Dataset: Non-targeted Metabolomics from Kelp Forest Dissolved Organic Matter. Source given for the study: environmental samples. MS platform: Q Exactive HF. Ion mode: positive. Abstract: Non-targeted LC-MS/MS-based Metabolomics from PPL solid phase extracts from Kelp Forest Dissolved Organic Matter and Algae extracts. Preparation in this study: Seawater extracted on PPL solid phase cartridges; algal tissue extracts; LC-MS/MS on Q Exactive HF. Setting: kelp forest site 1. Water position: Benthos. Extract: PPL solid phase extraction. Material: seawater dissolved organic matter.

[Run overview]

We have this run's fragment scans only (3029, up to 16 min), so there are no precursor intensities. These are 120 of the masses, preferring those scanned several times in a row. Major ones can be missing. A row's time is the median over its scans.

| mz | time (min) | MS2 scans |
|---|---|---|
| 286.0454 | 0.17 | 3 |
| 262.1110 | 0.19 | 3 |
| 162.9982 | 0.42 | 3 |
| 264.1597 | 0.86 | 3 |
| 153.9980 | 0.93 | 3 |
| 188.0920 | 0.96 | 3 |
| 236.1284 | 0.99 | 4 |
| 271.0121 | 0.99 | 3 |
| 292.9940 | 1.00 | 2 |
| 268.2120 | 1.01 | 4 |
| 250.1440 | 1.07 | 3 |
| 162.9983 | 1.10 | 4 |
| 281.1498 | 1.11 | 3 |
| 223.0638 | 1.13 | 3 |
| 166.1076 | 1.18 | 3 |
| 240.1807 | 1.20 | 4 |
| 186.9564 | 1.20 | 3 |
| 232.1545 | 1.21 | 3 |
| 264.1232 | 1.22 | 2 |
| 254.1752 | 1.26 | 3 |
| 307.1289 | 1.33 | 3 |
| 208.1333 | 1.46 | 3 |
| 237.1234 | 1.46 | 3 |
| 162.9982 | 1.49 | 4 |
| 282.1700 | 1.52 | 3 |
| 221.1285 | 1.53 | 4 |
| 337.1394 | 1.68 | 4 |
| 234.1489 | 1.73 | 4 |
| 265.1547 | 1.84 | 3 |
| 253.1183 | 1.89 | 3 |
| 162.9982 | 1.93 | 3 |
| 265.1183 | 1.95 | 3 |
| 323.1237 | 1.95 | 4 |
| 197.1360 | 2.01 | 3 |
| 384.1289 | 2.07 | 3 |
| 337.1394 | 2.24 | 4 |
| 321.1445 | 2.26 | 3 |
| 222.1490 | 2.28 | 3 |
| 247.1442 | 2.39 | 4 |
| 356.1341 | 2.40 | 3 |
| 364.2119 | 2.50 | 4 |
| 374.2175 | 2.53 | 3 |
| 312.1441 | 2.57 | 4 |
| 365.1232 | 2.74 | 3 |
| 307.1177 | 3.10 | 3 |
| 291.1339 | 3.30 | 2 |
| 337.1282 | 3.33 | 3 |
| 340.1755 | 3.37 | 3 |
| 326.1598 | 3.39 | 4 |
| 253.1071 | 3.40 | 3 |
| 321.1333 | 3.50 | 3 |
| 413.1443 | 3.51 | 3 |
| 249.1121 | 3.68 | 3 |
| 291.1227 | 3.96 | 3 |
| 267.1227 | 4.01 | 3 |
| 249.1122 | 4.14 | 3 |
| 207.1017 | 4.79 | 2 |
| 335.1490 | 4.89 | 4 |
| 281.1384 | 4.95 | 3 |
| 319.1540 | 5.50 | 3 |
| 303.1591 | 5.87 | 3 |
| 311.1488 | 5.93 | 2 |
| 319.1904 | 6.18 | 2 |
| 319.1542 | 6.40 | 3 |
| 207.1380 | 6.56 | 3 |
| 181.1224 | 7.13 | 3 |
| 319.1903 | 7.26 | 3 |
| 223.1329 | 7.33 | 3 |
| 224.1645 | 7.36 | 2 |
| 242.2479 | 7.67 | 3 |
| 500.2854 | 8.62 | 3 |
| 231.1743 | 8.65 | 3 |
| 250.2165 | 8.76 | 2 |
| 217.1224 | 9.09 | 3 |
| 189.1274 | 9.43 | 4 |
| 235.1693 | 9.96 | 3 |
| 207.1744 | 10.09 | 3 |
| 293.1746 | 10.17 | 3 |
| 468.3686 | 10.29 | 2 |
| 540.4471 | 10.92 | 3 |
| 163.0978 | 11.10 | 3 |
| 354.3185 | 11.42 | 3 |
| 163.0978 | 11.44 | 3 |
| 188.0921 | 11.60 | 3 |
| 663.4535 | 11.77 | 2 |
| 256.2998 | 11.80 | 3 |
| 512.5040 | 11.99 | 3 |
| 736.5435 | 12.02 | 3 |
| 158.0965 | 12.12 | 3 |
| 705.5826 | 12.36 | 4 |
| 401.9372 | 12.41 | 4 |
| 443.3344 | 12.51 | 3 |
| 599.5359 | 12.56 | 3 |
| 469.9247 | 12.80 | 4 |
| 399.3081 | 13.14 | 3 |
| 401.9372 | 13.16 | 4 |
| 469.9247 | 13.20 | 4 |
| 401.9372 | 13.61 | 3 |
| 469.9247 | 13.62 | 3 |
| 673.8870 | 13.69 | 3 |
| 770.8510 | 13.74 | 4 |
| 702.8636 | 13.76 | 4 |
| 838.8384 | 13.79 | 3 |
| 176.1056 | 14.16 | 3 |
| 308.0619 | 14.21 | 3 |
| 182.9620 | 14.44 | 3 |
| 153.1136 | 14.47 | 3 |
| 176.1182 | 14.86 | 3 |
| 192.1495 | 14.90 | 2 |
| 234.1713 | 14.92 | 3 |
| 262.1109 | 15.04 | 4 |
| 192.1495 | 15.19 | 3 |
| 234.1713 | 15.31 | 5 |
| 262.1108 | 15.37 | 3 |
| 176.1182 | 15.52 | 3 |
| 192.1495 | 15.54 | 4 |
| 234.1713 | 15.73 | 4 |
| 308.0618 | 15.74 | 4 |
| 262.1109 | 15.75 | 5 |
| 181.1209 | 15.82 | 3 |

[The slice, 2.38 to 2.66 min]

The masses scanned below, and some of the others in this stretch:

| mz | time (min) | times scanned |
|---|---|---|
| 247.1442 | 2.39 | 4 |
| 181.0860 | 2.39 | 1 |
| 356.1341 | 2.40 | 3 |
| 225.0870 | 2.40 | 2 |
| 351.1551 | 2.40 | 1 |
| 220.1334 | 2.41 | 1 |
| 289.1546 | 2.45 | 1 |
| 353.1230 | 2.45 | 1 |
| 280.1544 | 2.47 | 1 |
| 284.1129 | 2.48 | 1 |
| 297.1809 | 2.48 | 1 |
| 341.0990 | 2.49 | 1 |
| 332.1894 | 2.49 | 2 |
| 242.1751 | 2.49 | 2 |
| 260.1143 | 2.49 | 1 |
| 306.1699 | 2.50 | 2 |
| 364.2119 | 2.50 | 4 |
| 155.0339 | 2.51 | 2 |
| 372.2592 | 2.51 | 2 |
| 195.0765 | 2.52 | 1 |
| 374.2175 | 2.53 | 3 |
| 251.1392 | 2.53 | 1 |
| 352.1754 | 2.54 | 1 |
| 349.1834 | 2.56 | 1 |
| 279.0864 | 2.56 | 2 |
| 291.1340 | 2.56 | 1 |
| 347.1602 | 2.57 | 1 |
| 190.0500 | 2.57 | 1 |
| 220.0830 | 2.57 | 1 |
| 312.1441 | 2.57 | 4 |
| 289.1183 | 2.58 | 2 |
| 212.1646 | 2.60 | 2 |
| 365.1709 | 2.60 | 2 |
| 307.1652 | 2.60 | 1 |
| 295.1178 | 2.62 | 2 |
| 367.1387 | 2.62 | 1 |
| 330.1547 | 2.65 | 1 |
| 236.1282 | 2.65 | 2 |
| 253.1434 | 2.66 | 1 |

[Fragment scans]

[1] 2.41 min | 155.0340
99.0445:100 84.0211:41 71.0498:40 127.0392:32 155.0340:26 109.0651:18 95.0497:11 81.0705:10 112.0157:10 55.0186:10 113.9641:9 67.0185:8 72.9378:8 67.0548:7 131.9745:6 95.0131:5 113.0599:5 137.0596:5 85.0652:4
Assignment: C7H7O4+; most likely C7H6O4 as [M+H]+. No structure assigned. Confidence 0.84.
Structure candidates for C7H6O4 [M+H]+, most likely first: 7% 2-(3-methoxy-5-oxofuran-2-ylidene)acetaldehyde, COC1=CC(=O)OC1=CC=O; 7% COc1cc(C=O)oc1C=O (in silico); 6% 5-methoxy-4-oxopyran-2-carbaldehyde, COc1coc(C=O)cc1=O; 80% something else
Fragment ions: 155.0340 = precursor; 127.0392 = C6H7O3+ (loss of CO); 99.0445 = C5H7O2+ (loss of C2O2); 95.0131 = C5H3O2+ (loss of C2H4O2); 71.0498 = C4H7O+ (loss of C3O3); 67.0548 = C5H7+ (loss of C2O4); 67.0185 = C4H3O+ (loss of C3H4O3); 55.0186 = C3H3O+ (loss of C4H4O3)

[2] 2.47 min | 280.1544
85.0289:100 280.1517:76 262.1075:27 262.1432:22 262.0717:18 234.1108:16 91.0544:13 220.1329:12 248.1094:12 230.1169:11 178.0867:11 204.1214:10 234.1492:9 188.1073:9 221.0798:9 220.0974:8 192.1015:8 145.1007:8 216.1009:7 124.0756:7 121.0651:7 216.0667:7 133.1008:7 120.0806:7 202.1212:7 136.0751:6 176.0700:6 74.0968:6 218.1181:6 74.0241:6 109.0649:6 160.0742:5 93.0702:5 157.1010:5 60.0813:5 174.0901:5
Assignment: The ion is C15H22NO4+. Confidence 0.98.
Fragment ions: 280.1517 = precursor; 234.1492 = C14H20NO2+ (loss of CH2O2); 220.1329 = C13H18NO2+ (loss of C2H4O2); 220.0974 = C12H14NO3+ (loss of C3H8O); 218.1181 = C13H16NO2+ (loss of C2H6O2); 192.1015 = C11H14NO2+ (loss of C4H8O2); 188.1073 = C12H14NO+ (loss of C3H8O3); 178.0867 = C10H12NO2+ (loss of C5H10O2); 176.0700 = C10H10NO2+ (loss of C5H12O2); 157.1010 = C12H13+ (loss of C3H9NO4); 145.1007 = C11H13+ (loss of C4H9NO4); 136.0751 = C8H10NO+ (loss of C7H12O3); 133.1008 = C10H13+ (loss of C5H9NO4); 124.0756 = C7H10NO+ (loss of C8H12O3); 121.0651 = C8H9O+ (loss of C7H13NO3); 120.0806 = C8H10N+ (loss of C7H12O4); 109.0649 = C7H9O+ (loss of C8H13NO3); 93.0702 = C7H9+ (loss of C8H13NO4); 91.0544 = C7H7+ (loss of C8H15NO4); 85.0289 = C4H5O2+ (loss of C11H17NO2); 74.0968 = C4H12N+; 74.0241 = C2H4NO2+; 60.0813 = C3H10N+

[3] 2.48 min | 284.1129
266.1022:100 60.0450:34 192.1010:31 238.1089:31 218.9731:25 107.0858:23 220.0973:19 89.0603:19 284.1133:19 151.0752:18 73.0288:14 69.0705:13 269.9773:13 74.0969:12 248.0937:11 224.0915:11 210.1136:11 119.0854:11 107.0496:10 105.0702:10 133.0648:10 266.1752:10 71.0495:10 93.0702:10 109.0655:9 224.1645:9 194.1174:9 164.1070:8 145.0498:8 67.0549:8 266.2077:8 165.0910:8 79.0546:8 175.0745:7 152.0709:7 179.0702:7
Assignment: C13H18NO6+; most likely C13H17NO6 as [M+H]+. No structure assigned. Confidence 0.91.
Fragment ions: 284.1133 = precursor; 266.1022 = C13H16NO5+ (loss of H2O); 238.1089 = C12H16NO4+ (loss of CH2O2); 224.0915 = C11H14NO4+ (loss of C2H4O2); 220.0973 = C12H14NO3+ (loss of CH2O2 + H2O); 210.1136 = C11H16NO3+ (loss of C2H2O3); 194.1174 = C11H16NO2+ (loss of C2H2O4); 179.0702 = C10H11O3+ (loss of C3H7NO3); 165.0910 = C10H13O2+ (loss of C3H5NO4); 164.1070 = C10H14NO+ (loss of C3H4O5); 152.0709 = C8H10NO2+ (loss of C5H8O4); 151.0752 = C9H11O2+ (loss of C4H7NO4); 145.0498 = C6H9O4+ (loss of C7H9NO2); 133.0648 = C9H9O+ (loss of C4H9NO5); 119.0854 = C9H11+ (loss of C4H7NO6); 109.0655 = C7H9O+ (loss of C6H9NO5); 107.0858 = C8H11+ (loss of C5H7NO6); 107.0496 = C7H7O+ (loss of C6H11NO5); 105.0702 = C8H9+ (loss of C5H9NO6); 93.0702 = C7H9+ (loss of C6H9NO6); 89.0603 = C4H9O2+ (loss of C9H9NO4); 79.0546 = C6H7+; 74.0969 = C4H12N+; 73.0288 = C3H5O2+; 71.0495 = C4H7O+; 69.0705 = C5H9+; 67.0549 = C5H7+; 60.0450 = C2H6NO+

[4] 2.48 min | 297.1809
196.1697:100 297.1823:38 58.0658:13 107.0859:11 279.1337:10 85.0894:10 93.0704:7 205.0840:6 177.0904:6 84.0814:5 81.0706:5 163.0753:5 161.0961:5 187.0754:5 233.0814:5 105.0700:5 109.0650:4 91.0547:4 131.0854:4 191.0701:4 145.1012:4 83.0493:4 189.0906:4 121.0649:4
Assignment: The ion is C15H25N2O4+. Another ion of the same compound would help confirm this. Confidence 0.93.
Fragment ions: 297.1823 = precursor; 196.1697 = C12H22NO+ (loss of C3H3NO3); 189.0906 = C12H13O2+; 187.0754 = C12H11O2+; 163.0753 = C10H11O2+ (loss of C5H14N2O2); 161.0961 = C11H13O+ (loss of C4H12N2O3); 145.1012 = C11H13+ (loss of C4H12N2O4); 131.0854 = C10H11+ (loss of C5H14N2O4); 121.0649 = C8H9O+ (loss of C7H16N2O3); 109.0650 = C7H9O+ (loss of C8H16N2O3); 107.0859 = C8H11+ (loss of C7H14N2O4); 105.0700 = C8H9+ (loss of C7H16N2O4); 93.0704 = C7H9+; 91.0547 = C7H7+; 84.0814 = C5H10N+; 83.0493 = C5H7O+; 81.0706 = C6H9+; 58.0658 = C3H8N+

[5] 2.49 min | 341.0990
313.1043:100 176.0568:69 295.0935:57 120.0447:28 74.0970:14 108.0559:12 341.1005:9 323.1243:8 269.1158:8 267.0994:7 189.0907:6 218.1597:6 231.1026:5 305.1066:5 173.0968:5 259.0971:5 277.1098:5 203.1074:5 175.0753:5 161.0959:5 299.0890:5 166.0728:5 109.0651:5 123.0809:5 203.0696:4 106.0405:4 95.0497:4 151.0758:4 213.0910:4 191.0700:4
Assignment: C15H13N6O4+; most likely C15H12N6O4 as [M+H]+. No structure assigned. Confidence 0.99. Class: Pteridines and derivatives.
Structure candidates for C15H12N6O4 [M+H]+, most likely first: 10% Nc1nc2ncc(CN(C=O)c3ccc(C(=O)O)cc3)nc2c(=O)[nH]1; 7% Nc1nc2ncc(CNc3ccc(C(=O)C(=O)O)cc3)nc2c(=O)[nH]1; 83% something else
Fragment ions: 341.1005 = precursor; 313.1043 = C14H13N6O3+ (loss of CO); 299.0890 = C13H11N6O3+ (loss of C2H2O); 295.0935 = C14H11N6O2+ (loss of CH2O2); 269.1158 = C13H13N6O+ (loss of C2O3); 267.0994 = C13H11N6O+ (loss of C2H2O3); 191.0700 = C11H11O3+ (loss of C4H2N6O); 176.0568 = C7H6N5O+ (loss of C8H7NO3); 175.0753 = C11H11O2+ (loss of C4H2N6O2); 166.0728 = C6H8N5O+ (loss of C9H5NO3); 120.0447 = C7H6NO+; 109.0651 = C7H9O+; 108.0559 = C5H6N3+; 106.0405 = C5H4N3+; 95.0497 = C6H7O+

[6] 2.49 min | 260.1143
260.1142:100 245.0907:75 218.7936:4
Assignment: No formula scored well. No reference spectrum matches.

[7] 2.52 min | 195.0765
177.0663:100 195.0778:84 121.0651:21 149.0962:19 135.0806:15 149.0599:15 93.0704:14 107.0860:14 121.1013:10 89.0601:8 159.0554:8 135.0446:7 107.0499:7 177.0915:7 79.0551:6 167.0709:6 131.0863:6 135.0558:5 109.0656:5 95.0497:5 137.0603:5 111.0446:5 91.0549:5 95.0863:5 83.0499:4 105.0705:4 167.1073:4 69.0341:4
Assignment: C9H11N2O3+; most likely C9H10N2O3 as [M+H]+. No structure assigned. Confidence 0.87.
Fragment ions: 195.0778 = precursor; 177.0663 = C9H9N2O2+ (loss of H2O); 159.0554 = C9H7N2O+ (loss of 2 H2O); 137.0603 = C8H9O2+ (loss of CH2N2O); 135.0558 = C7H7N2O+ (loss of C2H4O2); 135.0446 = C8H7O2+ (loss of CH4N2O); 121.0651 = C8H9O+ (loss of CH2N2O2); 111.0446 = C6H7O2+ (loss of C3H4N2O); 109.0656 = C7H9O+ (loss of C2H2N2O2); 107.0860 = C8H11+ (loss of CN2O3); 107.0499 = C7H7O+ (loss of C2H4N2O2); 105.0705 = C8H9+ (loss of CH2N2O3); 95.0863 = C7H11+ (loss of C2N2O3); 95.0497 = C6H7O+ (loss of C3H4N2O2); 93.0704 = C7H9+ (loss of C2H2N2O3); 91.0549 = C7H7+ (loss of C2H4N2O3); 83.0499 = C5H7O+ (loss of C4H4N2O2); 79.0551 = C6H7+ (loss of C3H4N2O3); 69.0341 = C4H5O+ (loss of C5H6N2O2)

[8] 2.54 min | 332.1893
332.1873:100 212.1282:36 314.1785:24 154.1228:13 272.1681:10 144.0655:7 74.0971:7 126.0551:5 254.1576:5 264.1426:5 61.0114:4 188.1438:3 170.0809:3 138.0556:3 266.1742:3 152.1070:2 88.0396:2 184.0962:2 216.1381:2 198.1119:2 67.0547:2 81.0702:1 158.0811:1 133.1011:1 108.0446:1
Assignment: Losses from the precursor: H2O to 314.1785, C2H4O2 to 272.1681. Tentative formulas, best first: C16H30NO4S+ 0.87. If right, neutral C16H29NO4S, [M+H]+. If C16H30NO4S+: peaks explained: 314.1785 C16H28NO3S+, 272.1681 C14H26NO2S+, 264.1426 C15H22NOS+, 254.1576 C14H24NOS+, 216.1381 C14H18NO+, 212.1282 C11H18NO3+, 188.1438 C13H18N+, 170.0809 C8H12NO3+, 158.0811 C7H12NO3+, 154.1228 C9H16NO+, 152.1070 C9H14NO+, 144.0655 C6H10NO3+, 138.0556 C7H8NO2+, 133.1011 C10H13+, 126.0551 C6H8NO2+, 108.0446 C6H6NO+, 88.0396 C3H6NO2+, 81.0702 C6H9+, 74.0971 C4H12N+, 67.0547 C5H7+, 61.0114 C2H5S+. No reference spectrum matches.

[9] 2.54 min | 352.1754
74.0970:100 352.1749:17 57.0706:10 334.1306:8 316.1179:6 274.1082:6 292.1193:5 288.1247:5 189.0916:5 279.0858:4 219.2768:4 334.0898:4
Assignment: Best ion formula, uncertain: C18H26NO6+. This scan alone may not settle the call. Confidence 0.83.
Structure candidates for C18H25NO6 [M+H]+, most likely first: 8% Retrorsine, CC=C1CC(C)C(O)(CO)C(=O)OCC2=CCN3CCC(OC1=O)C23; 6% Anacrotine, CC=C1CC(C)C(C)(O)C(=O)OCC2=CCN3CC(O)C(OC1=O)C23; 3% Senecionine N-oxide, CC=C1CC(C)C(C)(O)C(=O)OCC2=CC[N+]3([O-])CCC(OC1=O)C23; 3% CCCN1c2cc(OC)c(OC)cc2C(O)=C(CC(=O)OCC)C1O; 80% something else
Fragment ions: 352.1749 = precursor; 292.1193 = C15H18NO5+ (loss of C3H8O); 288.1247 = C16H18NO4+; 274.1082 = C15H16NO4+; 189.0916 = C12H13O2+ (loss of C6H13NO4); 74.0970 = C4H12N+; 57.0706 = C4H9+

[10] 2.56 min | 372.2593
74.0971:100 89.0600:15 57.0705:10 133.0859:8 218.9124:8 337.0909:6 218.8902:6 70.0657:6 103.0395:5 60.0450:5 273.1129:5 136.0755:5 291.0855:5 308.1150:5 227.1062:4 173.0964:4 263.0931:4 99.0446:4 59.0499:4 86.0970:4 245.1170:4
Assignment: The ion is C16H38NO8+. This scan alone may not settle the call. Confidence 0.95.
Fragment ions: 173.0964 = C12H13O+; 133.0859 = C6H13O3+; 103.0395 = C4H7O3+; 99.0446 = C5H7O2+; 89.0600 = C4H9O2+; 59.0499 = C3H7O+; 57.0705 = C4H9+

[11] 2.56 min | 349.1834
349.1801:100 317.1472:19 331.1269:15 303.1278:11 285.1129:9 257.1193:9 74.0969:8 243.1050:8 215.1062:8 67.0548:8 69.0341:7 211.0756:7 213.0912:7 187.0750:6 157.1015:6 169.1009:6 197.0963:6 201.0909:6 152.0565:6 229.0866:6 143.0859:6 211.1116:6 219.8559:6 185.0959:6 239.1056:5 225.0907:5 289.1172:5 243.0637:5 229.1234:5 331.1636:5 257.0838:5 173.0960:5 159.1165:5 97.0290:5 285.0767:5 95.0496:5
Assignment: Likely calcium adduct ion: CaC14H33N2O3S+. Confidence 0.52.

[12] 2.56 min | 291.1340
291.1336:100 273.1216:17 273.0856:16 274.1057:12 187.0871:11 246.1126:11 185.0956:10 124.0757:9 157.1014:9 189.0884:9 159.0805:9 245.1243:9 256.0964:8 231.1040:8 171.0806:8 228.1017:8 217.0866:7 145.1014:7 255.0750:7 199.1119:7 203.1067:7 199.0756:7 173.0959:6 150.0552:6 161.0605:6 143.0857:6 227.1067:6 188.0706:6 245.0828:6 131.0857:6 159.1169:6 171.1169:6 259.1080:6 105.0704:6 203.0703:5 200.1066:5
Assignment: Best ion formula, uncertain: C15H19N2O4+. This scan alone may not settle the call. Confidence 0.81.
Fragment ions: 291.1336 = precursor; 259.1080 = C14H15N2O3+ (loss of CH4O); 246.1126 = C14H16NO3+ (loss of CH3NO); 228.1017 = C14H14NO2+ (loss of CH5NO2); 217.0866 = C13H13O3+ (loss of C2H6N2O); 203.1067 = C13H15O2+ (loss of C2H4N2O2); 203.0703 = C12H11O3+ (loss of C3H8N2O); 200.1066 = C13H14NO+ (loss of C2H5NO3); 199.1119 = C14H15O+ (loss of CH4N2O3); 199.0756 = C13H11O2+ (loss of C2H8N2O2); 189.0884 = C7H13N2O4+ (loss of C8H6); 188.0706 = C11H10NO2+ (loss of C4H9NO2); 187.0871 = C11H11N2O+ (loss of C4H8O3); 185.0956 = C13H13O+ (loss of C2H6N2O3); 173.0959 = C12H13O+ (loss of C3H6N2O3); 171.1169 = C13H15+ (loss of C2H4N2O4); 171.0806 = C12H11O+ (loss of C3H8N2O3); 161.0605 = C10H9O2+ (loss of C5H10N2O2); 159.1169 = C12H15+ (loss of C3H4N2O4); 159.0805 = C11H11O+ (loss of C4H8N2O3); 157.1014 = C12H13+ (loss of C3H6N2O4); 150.0552 = C8H8NO2+ (loss of C7H11NO2); 145.1014 = C11H13+ (loss of C4H6N2O4); 143.0857 = C11H11+ (loss of C4H8N2O4); 131.0857 = C10H11+ (loss of C5H8N2O4); 124.0757 = C7H10NO+ (loss of C8H9NO3); 105.0704 = C8H9+ (loss of C7H10N2O4)

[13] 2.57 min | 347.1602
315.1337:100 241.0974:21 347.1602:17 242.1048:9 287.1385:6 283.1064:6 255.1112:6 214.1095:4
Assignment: [M+H]+ of C18H22N2O5; a weak lead is COc1cc(-c2nc3c(n2O)C(=O)CC(C)(C)C3)cc(OC)c1OC or something close to it. Confidence 0.52.
Fragment ions: 347.1602 = precursor; 315.1337 = C17H19N2O4+ (loss of CH4O); 241.0974 = C14H13N2O2+ (loss of C4H10O3)

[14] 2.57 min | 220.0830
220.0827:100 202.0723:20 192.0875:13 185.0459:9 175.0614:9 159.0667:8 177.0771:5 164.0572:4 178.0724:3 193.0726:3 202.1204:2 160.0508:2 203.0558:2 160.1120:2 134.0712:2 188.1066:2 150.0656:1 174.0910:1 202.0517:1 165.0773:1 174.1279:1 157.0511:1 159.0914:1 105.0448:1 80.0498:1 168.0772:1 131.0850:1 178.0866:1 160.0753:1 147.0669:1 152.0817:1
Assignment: Level 2: C9H9N5O2 | [M+H]+ | CCC(=O)c1cnc2[nH]c(N)nc(=O)c2n1.
Fragment ions: 220.0827 = precursor; 202.0723 = C9H8N5O+ (loss of H2O); 193.0726 = C8H9N4O2+ (loss of HCN); 192.0875 = C8H10N5O+ (loss of CO); 185.0459 = C9H5N4O+ (loss of H2O + NH3); 178.0724 = C7H8N5O+ (loss of C2H2O); 177.0771 = C8H9N4O+ (loss of HNCO); 175.0614 = C8H7N4O+ (loss of CH3NO); 165.0773 = C7H9N4O+ (loss of C2HNO); 164.0572 = C6H6N5O+ (loss of C3H4O); 160.0508 = C8H6N3O+ (loss of CH4N2O); 159.0667 = C8H7N4+ (loss of CH3NO2); 157.0511 = C8H5N4+ (loss of CH5NO2); 152.0817 = C7H10N3O+ (loss of C2N2O); 150.0656 = C7H8N3O+ (loss of C2H2N2O); 147.0669 = C7H7N4+ (loss of C2H3NO2); 134.0712 = C7H8N3+ (loss of C2H2N2O2); 105.0448 = C6H5N2+ (loss of C3H5N3O2)

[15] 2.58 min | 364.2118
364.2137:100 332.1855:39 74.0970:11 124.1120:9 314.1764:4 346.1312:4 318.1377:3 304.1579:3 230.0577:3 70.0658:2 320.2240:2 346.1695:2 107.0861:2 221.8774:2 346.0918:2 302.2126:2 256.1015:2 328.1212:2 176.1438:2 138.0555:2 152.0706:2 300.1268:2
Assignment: C20H30NO5+; most likely C20H29NO5 as [M+H]+. No structure assigned. Confidence 0.81.
Fragment ions: 364.2137 = precursor; 332.1855 = C19H26NO4+ (loss of CH4O); 314.1764 = C19H24NO3+; 302.2126 = C19H28NO2+ (loss of CH2O3); 176.1438 = C12H18N+ (loss of C8H12O5); 152.0706 = C8H10NO2+; 138.0555 = C7H8NO2+; 124.1120 = C8H14N+; 107.0861 = C8H11+; 74.0970 = C4H12N+; 70.0658 = C4H8N+

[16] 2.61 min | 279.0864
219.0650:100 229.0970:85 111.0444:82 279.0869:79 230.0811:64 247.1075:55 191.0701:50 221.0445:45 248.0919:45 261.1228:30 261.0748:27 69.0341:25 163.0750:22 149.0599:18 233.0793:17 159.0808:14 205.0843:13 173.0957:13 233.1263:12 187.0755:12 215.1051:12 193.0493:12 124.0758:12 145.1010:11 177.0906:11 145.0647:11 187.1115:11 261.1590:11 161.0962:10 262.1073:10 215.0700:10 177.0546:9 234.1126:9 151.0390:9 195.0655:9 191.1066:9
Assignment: The ion is C14H15O6+. This scan alone may not settle the call. Confidence 0.97.
Fragment ions: 279.0869 = precursor; 221.0445 = C11H9O5+ (loss of C3H6O); 219.0650 = C12H11O4+ (loss of C2H4O2); 215.0700 = C13H11O3+ (loss of CH2O2 + H2O); 195.0655 = C10H11O4+ (loss of C4H4O2); 193.0493 = C10H9O4+ (loss of C4H6O2); 191.1066 = C12H15O2+ (loss of C2O4); 191.0701 = C11H11O3+ (loss of C3H4O3); 187.0755 = C12H11O2+ (loss of C2H4O4); 177.0906 = C11H13O2+ (loss of C3H2O4); 177.0546 = C10H9O3+ (loss of C4H6O3); 173.0957 = C12H13O+ (loss of C2H2O5); 163.0750 = C10H11O2+ (loss of C4H4O4); 161.0962 = C11H13O+ (loss of C3H2O5); 159.0808 = C11H11O+ (loss of C3H4O5); 151.0390 = C8H7O3+ (loss of C6H8O3); 149.0599 = C9H9O2+ (loss of C5H6O4); 145.1010 = C11H13+ (loss of C3H2O6); 145.0647 = C10H9O+ (loss of C4H6O5); 111.0444 = C6H7O2+ (loss of C8H8O4); 69.0341 = C4H5O+

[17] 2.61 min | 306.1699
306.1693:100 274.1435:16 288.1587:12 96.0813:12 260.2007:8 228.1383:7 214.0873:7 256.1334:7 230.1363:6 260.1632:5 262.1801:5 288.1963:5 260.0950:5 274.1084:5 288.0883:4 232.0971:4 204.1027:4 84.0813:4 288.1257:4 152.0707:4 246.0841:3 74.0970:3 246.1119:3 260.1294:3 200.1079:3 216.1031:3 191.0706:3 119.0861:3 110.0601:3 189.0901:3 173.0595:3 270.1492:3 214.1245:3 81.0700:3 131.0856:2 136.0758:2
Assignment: The ion is C17H24NO4+. This scan alone may not settle the call. Confidence 0.96.
Fragment ions: 306.1693 = precursor; 274.1435 = C16H20NO3+ (loss of CH4O); 270.1492 = C17H20NO2+ (loss of 2 H2O); 262.1801 = C16H24NO2+ (loss of CO2); 260.1294 = C15H18NO3+ (loss of C2H6O); 256.1334 = C16H18NO2+; 232.0971 = C13H14NO3+ (loss of C4H10O); 228.1383 = C15H18NO+ (loss of C2H6O3); 216.1031 = C13H14NO2+ (loss of C4H10O2); 204.1027 = C12H14NO2+ (loss of C5H10O2); 200.1079 = C13H14NO+ (loss of C4H10O3); 191.0706 = C11H11O3+ (loss of C6H13NO); 173.0595 = C11H9O2+ (loss of C6H15NO2); 152.0707 = C8H10NO2+ (loss of C9H14O2); 136.0758 = C8H10NO+ (loss of C9H14O3); 131.0856 = C10H11+ (loss of C7H13NO4); 119.0861 = C9H11+ (loss of C8H13NO4); 110.0601 = C6H8NO+ (loss of C11H16O3); 96.0813 = C6H10N+; 84.0813 = C5H10N+; 81.0700 = C6H9+; 74.0970 = C4H12N+

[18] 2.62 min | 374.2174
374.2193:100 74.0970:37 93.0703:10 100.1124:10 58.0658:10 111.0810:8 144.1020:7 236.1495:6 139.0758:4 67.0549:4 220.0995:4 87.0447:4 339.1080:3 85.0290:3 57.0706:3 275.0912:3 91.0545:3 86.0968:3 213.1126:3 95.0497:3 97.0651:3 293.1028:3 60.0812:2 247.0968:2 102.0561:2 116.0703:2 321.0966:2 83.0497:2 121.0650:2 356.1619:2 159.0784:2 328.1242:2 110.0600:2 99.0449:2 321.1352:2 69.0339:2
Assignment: Best ion formula, uncertain: C18H32NO7+. Confidence 0.77.
Fragment ions: 374.2193 = precursor; 236.1495 = C10H22NO5+ (loss of C8H10O2); 213.1126 = C11H17O4+ (loss of C7H15NO3); 144.1020 = C7H14NO2+; 139.0758 = C8H11O2+; 121.0650 = C8H9O+; 116.0703 = C5H10NO2+; 111.0810 = C7H11O+; 110.0600 = C6H8NO+; 102.0561 = C4H8NO2+; 100.1124 = C6H14N+; 99.0449 = C5H7O2+; 97.0651 = C6H9O+; 95.0497 = C6H7O+; 93.0703 = C7H9+; 91.0545 = C7H7+; 87.0447 = C4H7O2+; 86.0968 = C5H12N+; 85.0290 = C4H5O2+; 83.0497 = C5H7O+; 74.0970 = C4H12N+; 69.0339 = C4H5O+; 67.0549 = C5H7+; 60.0812 = C3H10N+; 58.0658 = C3H8N+; 57.0706 = C4H9+

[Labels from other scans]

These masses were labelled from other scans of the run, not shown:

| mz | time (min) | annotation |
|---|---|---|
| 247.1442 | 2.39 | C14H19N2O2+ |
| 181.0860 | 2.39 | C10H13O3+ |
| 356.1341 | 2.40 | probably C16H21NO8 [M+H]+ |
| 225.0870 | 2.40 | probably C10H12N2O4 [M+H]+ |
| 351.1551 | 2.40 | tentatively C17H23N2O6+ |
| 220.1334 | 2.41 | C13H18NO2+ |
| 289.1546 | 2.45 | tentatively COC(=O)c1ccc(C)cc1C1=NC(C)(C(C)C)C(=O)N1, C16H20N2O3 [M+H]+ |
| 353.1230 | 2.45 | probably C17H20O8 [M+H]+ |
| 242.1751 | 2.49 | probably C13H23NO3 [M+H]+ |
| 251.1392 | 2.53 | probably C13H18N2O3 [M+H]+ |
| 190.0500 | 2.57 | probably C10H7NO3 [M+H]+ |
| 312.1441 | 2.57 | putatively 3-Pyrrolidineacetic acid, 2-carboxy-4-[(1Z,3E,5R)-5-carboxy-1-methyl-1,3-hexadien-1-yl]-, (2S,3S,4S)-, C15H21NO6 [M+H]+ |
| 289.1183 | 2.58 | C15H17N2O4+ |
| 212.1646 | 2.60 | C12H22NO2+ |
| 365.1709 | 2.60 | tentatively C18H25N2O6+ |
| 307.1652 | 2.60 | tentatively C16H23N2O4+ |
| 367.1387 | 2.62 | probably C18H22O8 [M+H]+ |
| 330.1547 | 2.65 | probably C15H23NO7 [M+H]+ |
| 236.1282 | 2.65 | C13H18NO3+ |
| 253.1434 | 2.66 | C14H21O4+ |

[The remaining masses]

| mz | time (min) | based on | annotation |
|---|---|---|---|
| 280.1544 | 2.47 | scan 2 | C15H22NO4+ |
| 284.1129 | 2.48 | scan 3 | probably C13H17NO6 [M+H]+ |
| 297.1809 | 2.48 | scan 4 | probably C15H25N2O4+ |
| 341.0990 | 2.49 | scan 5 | probably C15H12N6O4 [M+H]+ |
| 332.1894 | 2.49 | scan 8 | unknown |
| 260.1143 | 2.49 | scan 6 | unknown |
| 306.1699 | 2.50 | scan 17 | probably C17H24NO4+ |
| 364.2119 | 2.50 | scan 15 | probably C20H29NO5 [M+H]+ |
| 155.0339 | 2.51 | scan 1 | probably C7H6O4 [M+H]+ |
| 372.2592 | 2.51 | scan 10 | probably C16H38NO8+, in a PEG-type series, so probably a contaminant |
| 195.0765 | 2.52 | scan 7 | probably C9H10N2O3 [M+H]+ |
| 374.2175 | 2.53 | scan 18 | tentatively C18H32NO7+ |
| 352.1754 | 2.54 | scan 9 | tentatively C18H26NO6+ |
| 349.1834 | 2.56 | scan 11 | probably a calcium adduct ion |
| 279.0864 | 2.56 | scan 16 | probably C14H15O6+ |
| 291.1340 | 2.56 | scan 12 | tentatively C15H19N2O4+ |
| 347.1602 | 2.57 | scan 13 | tentatively COc1cc(-c2nc3c(n2O)C(=O)CC(C)(C)C3)cc(OC)c1OC or an isomer, C18H22N2O5 [M+H]+ |
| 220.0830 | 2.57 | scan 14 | putatively CCC(=O)c1cnc2[nH]c(N)nc(=O)c2n1, C9H9N5O2 [M+H]+ |
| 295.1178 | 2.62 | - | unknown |